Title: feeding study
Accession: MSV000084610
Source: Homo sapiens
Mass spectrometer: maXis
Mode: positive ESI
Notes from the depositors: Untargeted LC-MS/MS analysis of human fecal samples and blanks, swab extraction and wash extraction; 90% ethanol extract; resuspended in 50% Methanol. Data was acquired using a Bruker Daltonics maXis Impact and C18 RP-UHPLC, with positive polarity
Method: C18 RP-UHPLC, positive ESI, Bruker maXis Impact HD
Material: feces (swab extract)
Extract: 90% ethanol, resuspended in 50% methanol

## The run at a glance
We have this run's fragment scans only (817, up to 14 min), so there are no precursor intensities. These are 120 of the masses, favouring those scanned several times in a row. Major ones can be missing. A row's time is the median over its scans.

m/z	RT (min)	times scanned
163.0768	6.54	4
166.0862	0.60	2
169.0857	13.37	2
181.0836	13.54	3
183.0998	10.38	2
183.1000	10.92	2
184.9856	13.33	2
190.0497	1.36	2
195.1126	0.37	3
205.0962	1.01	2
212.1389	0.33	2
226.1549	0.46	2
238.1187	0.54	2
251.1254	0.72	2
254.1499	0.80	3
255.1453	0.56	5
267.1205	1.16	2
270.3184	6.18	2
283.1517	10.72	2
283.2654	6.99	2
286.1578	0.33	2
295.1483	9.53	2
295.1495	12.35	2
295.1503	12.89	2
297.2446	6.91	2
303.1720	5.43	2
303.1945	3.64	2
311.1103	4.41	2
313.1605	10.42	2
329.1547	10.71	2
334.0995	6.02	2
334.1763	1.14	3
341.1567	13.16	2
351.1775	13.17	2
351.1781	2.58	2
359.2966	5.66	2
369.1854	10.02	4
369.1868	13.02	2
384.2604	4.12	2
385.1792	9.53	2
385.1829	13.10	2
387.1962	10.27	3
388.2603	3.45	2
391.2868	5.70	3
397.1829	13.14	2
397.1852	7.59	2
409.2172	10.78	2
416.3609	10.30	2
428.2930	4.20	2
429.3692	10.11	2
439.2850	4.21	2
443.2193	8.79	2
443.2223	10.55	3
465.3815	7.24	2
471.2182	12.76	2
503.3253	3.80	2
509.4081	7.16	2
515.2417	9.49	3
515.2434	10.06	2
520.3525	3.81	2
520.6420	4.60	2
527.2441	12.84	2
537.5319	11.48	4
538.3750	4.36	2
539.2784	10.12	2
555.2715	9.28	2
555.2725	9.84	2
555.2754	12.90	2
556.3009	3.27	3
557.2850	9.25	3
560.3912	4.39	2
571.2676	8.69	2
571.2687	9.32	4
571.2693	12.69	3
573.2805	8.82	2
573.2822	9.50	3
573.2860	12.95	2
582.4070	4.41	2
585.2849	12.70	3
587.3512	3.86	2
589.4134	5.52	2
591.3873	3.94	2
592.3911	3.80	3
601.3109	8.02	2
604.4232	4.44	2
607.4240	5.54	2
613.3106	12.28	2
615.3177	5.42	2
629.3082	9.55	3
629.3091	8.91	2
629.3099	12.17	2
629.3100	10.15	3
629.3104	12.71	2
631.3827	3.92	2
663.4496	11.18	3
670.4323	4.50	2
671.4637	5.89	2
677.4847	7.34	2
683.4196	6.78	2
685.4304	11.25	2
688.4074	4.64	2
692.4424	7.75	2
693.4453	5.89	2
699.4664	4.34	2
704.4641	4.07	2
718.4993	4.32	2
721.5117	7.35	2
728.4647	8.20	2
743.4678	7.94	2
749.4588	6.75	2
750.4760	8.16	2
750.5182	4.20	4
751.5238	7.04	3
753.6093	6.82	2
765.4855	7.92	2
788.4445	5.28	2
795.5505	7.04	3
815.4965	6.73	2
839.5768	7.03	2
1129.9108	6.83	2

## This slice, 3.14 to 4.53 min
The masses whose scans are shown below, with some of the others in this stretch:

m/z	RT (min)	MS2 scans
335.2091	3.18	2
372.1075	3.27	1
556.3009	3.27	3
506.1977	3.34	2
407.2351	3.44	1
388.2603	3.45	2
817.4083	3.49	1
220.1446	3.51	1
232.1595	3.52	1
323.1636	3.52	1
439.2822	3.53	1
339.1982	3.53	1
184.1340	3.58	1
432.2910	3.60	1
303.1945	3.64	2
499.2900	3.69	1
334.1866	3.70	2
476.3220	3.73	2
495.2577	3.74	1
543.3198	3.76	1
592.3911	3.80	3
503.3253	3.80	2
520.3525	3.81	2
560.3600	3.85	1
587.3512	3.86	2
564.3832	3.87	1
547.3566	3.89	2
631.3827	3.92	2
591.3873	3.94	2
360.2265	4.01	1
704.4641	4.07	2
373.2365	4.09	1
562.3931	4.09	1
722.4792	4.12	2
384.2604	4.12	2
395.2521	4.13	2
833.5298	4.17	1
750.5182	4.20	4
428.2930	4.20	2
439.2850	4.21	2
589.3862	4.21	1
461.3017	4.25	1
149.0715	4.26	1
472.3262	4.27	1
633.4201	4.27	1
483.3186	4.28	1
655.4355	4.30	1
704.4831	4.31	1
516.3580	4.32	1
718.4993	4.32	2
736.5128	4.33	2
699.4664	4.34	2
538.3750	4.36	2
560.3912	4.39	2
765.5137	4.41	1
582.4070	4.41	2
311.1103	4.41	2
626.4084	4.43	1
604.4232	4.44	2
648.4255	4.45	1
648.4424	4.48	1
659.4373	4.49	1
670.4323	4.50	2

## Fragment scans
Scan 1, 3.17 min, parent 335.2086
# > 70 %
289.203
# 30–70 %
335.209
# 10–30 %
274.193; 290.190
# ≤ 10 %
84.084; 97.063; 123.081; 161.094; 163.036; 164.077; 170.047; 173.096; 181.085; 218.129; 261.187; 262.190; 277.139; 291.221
Losses from the precursor: CH2O2 to 289.203. Tentative formulas, best first: C17H27N4O3+ 0.53. Top candidate: [M+H]+ of C17H26N4O3. If C17H27N4O3+: assigned product ions: 291.221 C16H27N4O+, 290.190 C16H24N3O2+, 289.203 C16H25N4O+, 274.193 C16H24N3O+, 262.190 C15H24N3O+, 218.129 C12H16N3O+, 173.096 C12H13O+, 161.094 C6H13N2O3+.

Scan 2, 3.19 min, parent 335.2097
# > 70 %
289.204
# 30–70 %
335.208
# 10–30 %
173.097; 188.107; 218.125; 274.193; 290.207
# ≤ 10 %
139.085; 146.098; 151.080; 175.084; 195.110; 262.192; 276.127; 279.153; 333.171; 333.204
Losses from the precursor: CH2O2 to 289.204. Tentative formulas, best first: C17H27N4O3+ 0.22.

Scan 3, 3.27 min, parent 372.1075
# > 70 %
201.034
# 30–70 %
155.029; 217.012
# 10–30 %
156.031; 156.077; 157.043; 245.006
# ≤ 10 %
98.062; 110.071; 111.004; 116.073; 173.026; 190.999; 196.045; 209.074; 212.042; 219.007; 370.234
Tentative composition C15H22N3O4S2+.
Annotated peaks:
  245.006 = C8H9N2O3S2+
  217.012 = C7H9N2O2S2+
  212.042 = C6H14NO3S2+
  190.999 = C10H7S2+
  157.043 = C6H9N2OS+
  156.077 = C6H10N3O2+
  155.029 = C6H7N2OS+
  116.073 = C5H10NO2+
  110.071 = C5H8N3+
  98.062 = C5H8NO+

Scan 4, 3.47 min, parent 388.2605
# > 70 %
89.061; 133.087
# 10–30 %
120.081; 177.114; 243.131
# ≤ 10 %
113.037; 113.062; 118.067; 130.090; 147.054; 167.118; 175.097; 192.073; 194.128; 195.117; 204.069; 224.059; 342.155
Likely Octaethylene glycol, OCCOCCOCCOCCOCCOCCOCCOCCO (C16H34O9, [M+NH4]+). Likely class: Organooxygen compounds. This scan alone may not settle the call.
Possible structures for C16H34O9 [M+NH4]+ (probability):
  Octaethylene glycol, OCCOCCOCCOCCOCCOCCOCCOCCO 85%
  none of these 15%
Annotated peaks:
  195.117 = C15H15+
  177.114 = C8H17O4+
  175.097 = C8H15O4+
  133.087 = C6H13O3+
  89.061 = C4H9O2+

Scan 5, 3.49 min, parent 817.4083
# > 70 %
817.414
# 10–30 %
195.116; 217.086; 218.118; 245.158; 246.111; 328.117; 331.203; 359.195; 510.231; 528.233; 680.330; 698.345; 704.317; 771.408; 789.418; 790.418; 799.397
Losses from the precursor: H2O to 799.397, CO to 789.418, CH2O2 to 771.408.

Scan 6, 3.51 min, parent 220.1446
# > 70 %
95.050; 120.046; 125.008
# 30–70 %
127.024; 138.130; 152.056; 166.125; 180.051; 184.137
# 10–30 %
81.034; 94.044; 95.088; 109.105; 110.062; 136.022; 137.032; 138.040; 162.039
By mass alone: 138.130 C9H16N+, 95.088 C7H11+.

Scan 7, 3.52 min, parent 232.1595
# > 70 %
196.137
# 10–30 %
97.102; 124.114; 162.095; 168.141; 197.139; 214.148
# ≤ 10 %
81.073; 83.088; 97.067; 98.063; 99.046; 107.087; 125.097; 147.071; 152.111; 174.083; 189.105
Losses from the precursor: H2O to 214.148, 2 H2O to 196.137, CH2O2 + H2O to 168.141. By mass alone: 124.114 C8H14N+, 97.102 C7H13+.

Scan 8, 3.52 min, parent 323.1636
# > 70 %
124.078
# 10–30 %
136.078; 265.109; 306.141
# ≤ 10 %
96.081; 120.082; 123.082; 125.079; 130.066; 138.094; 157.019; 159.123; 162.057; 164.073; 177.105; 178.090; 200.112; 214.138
The ion is C16H23N2O5+. This scan alone may not settle the call.
Annotated peaks:
  265.109 = C14H17O5+
  177.105 = C10H13N2O+
  164.073 = C9H10NO2+
  162.057 = C9H8NO2+
  136.078 = C8H10NO+
  130.066 = C9H8N+
  124.078 = C7H10NO+
  120.082 = C8H10N+
  96.081 = C6H10N+

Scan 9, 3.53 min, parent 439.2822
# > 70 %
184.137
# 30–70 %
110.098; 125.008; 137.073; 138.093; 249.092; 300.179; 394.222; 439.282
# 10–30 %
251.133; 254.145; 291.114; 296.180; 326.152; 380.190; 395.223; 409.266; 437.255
Losses from the precursor: C2H7N to 394.222. By mass alone: 110.098 C7H12N+.

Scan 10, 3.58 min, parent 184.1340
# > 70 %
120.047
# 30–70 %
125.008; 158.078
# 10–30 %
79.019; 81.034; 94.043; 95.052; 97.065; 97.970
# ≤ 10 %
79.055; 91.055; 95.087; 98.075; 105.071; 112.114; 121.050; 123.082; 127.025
By mass alone: 112.114 C7H14N+, 95.087 C7H11+, 79.055 C6H7+.

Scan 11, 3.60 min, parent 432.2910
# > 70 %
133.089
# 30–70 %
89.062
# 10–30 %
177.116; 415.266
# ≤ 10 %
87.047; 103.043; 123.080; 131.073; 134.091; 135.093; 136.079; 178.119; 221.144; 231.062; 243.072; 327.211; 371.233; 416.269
Losses from the precursor: NH3 to 415.266. By mass alone: 89.062 C4H9O2+. Commonly read as 89.062 (polyethylene glycol unit), though other structures fit.

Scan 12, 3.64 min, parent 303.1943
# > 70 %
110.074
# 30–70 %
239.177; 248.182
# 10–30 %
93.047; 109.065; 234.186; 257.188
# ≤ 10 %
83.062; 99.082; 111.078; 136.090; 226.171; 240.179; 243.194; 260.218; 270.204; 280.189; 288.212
Losses from the precursor: CH2O2 to 257.188, CH2O2 + H2O to 239.177. By mass alone: 83.062 C4H7N2+.

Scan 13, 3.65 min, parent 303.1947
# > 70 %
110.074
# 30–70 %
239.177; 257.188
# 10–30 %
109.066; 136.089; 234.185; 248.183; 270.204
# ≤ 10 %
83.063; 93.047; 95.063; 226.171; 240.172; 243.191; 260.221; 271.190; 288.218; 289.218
Losses from the precursor: CH2O2 to 257.188, CH2O2 + H2O to 239.177. Tentative formulas, best first: C14H27N2O5+ 0.30.

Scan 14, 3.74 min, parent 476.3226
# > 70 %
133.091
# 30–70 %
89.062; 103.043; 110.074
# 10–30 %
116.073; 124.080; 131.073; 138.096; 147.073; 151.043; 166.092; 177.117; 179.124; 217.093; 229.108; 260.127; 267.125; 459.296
Losses from the precursor: NH3 to 459.296. By mass alone: 116.073 C5H10NO2+.

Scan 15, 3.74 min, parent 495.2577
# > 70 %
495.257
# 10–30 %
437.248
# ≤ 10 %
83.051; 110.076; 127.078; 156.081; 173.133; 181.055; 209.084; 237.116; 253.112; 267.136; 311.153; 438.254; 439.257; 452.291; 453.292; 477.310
By mass alone: 127.078 C7H11O2+, 83.051 C5H7O+.

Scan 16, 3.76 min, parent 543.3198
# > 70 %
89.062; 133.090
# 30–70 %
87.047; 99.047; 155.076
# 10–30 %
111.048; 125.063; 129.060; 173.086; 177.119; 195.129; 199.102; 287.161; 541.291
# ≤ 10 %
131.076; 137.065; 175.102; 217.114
Tentative composition C29H43N4O6+. Another ion of the same compound would help confirm this.
Annotated peaks:
  287.161 = C13H23N2O5+

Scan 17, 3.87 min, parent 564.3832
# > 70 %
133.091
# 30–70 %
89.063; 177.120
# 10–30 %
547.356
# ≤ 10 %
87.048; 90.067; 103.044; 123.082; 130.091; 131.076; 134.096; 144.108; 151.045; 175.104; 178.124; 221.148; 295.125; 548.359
Tentative composition C28H54NO10+. This spectrum alone may not be enough to confirm it.
Annotated peaks:
  547.356 = C28H51O10+

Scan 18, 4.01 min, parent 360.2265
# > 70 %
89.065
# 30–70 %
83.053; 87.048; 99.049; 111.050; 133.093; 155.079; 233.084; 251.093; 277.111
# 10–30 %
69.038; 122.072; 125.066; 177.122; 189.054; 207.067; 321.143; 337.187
Tentative composition C20H30N3O3+. This scan alone may not settle the call. Much of the strong signal is not assigned to this ion.

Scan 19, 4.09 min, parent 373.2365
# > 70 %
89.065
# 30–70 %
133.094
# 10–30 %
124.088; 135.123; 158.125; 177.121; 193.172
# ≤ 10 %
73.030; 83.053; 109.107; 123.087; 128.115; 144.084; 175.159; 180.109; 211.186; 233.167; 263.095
Losses from the precursor: C6H12O6 to 193.172. By mass alone: 73.030 C3H5O2+.

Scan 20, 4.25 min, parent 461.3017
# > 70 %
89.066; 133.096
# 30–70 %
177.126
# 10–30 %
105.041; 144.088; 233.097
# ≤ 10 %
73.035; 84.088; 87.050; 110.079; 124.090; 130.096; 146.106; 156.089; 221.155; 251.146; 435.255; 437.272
By mass alone: 133.096 C5H13N2O2+.

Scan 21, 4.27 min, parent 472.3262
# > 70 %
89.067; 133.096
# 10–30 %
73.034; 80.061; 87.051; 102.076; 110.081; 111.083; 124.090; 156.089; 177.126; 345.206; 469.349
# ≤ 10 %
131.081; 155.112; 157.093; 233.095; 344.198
By mass alone: 133.096 C5H13N2O2+, 131.081 C5H11N2O2+.

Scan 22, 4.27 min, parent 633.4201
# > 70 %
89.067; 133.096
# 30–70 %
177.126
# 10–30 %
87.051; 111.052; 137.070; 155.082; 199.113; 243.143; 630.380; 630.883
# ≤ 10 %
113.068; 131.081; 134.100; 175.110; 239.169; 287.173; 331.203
By mass alone: 133.096 C5H13N2O2+, 131.081 C5H11N2O2+.

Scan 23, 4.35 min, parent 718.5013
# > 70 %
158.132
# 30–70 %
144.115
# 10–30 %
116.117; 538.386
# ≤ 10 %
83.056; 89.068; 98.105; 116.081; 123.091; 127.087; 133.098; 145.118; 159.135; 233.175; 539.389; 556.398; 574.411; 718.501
By mass alone: 116.117 C5H14N3+. Tentative formulas, best first: C40H68N3O8+ 0.14.

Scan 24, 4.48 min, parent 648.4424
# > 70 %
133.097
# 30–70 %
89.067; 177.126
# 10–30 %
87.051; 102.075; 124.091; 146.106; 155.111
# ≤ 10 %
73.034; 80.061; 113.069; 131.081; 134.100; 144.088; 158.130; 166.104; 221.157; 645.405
By mass alone: 133.097 C5H13N2O2+, 131.081 C5H11N2O2+.

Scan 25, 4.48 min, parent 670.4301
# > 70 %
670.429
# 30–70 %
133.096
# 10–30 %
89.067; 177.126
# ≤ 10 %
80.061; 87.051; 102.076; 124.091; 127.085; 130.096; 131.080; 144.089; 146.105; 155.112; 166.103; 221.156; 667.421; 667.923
By mass alone: 133.096 C5H13N2O2+, 130.096 C5H12N3O+.

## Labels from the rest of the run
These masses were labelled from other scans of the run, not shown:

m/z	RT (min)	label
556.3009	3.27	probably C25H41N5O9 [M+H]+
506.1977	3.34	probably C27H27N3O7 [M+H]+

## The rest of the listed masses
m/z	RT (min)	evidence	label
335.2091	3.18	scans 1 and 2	unlabelled
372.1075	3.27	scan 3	tentatively C15H22N3O4S2+
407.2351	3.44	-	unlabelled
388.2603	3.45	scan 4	likely Octaethylene glycol, C16H34O9 [M+NH4]+, usually a lab contaminant
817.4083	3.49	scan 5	unlabelled
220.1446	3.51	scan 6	unlabelled
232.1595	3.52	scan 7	unlabelled
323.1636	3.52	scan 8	probably C16H23N2O5+
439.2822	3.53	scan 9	unlabelled
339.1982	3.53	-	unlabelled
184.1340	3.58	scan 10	unlabelled
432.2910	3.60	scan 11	unlabelled
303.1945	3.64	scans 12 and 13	unlabelled
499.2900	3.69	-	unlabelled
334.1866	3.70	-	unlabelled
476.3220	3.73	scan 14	unlabelled
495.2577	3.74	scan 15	unlabelled
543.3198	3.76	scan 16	tentatively C29H43N4O6+
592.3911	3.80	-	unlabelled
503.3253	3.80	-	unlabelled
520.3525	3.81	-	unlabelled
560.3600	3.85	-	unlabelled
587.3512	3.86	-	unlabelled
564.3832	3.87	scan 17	tentatively C28H54NO10+
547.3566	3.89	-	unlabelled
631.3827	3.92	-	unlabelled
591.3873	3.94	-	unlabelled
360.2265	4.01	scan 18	tentatively C20H30N3O3+ (the spectrum may be mixed)
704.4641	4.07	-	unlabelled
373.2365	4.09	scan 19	unlabelled
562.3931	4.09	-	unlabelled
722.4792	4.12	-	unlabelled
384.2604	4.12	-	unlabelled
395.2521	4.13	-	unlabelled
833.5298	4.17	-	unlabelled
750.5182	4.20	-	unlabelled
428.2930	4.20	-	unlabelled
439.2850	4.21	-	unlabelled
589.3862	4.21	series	likely an ethoxylated polymer, one of a series 44.026 Da apart in neutral mass
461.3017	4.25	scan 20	unlabelled
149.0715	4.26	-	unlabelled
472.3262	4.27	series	likely an ethoxylated polymer, one of a series 44.026 Da apart in neutral mass
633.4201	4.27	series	likely an ethoxylated polymer, one of a series 44.026 Da apart in neutral mass
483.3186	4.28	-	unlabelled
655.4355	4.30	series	likely an ethoxylated polymer, one of a series 44.026 Da apart in neutral mass
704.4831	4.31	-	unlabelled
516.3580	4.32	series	likely an ethoxylated polymer, one of a series 44.026 Da apart in neutral mass
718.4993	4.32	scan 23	unlabelled
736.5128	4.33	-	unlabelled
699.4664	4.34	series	likely an ethoxylated polymer, one of a series 44.026 Da apart in neutral mass
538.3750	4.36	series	likely an ethoxylated polymer, one of a series 44.026 Da apart in neutral mass
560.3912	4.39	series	likely an ethoxylated polymer, one of a series 44.026 Da apart in neutral mass
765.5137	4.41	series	likely an ethoxylated polymer, one of a series 44.026 Da apart in neutral mass
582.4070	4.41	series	likely an ethoxylated polymer, one of a series 44.026 Da apart in neutral mass
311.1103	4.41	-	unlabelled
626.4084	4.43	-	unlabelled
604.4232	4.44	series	likely an ethoxylated polymer, one of a series 44.026 Da apart in neutral mass
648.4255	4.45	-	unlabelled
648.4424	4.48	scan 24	unlabelled
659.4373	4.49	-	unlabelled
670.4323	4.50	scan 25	unlabelled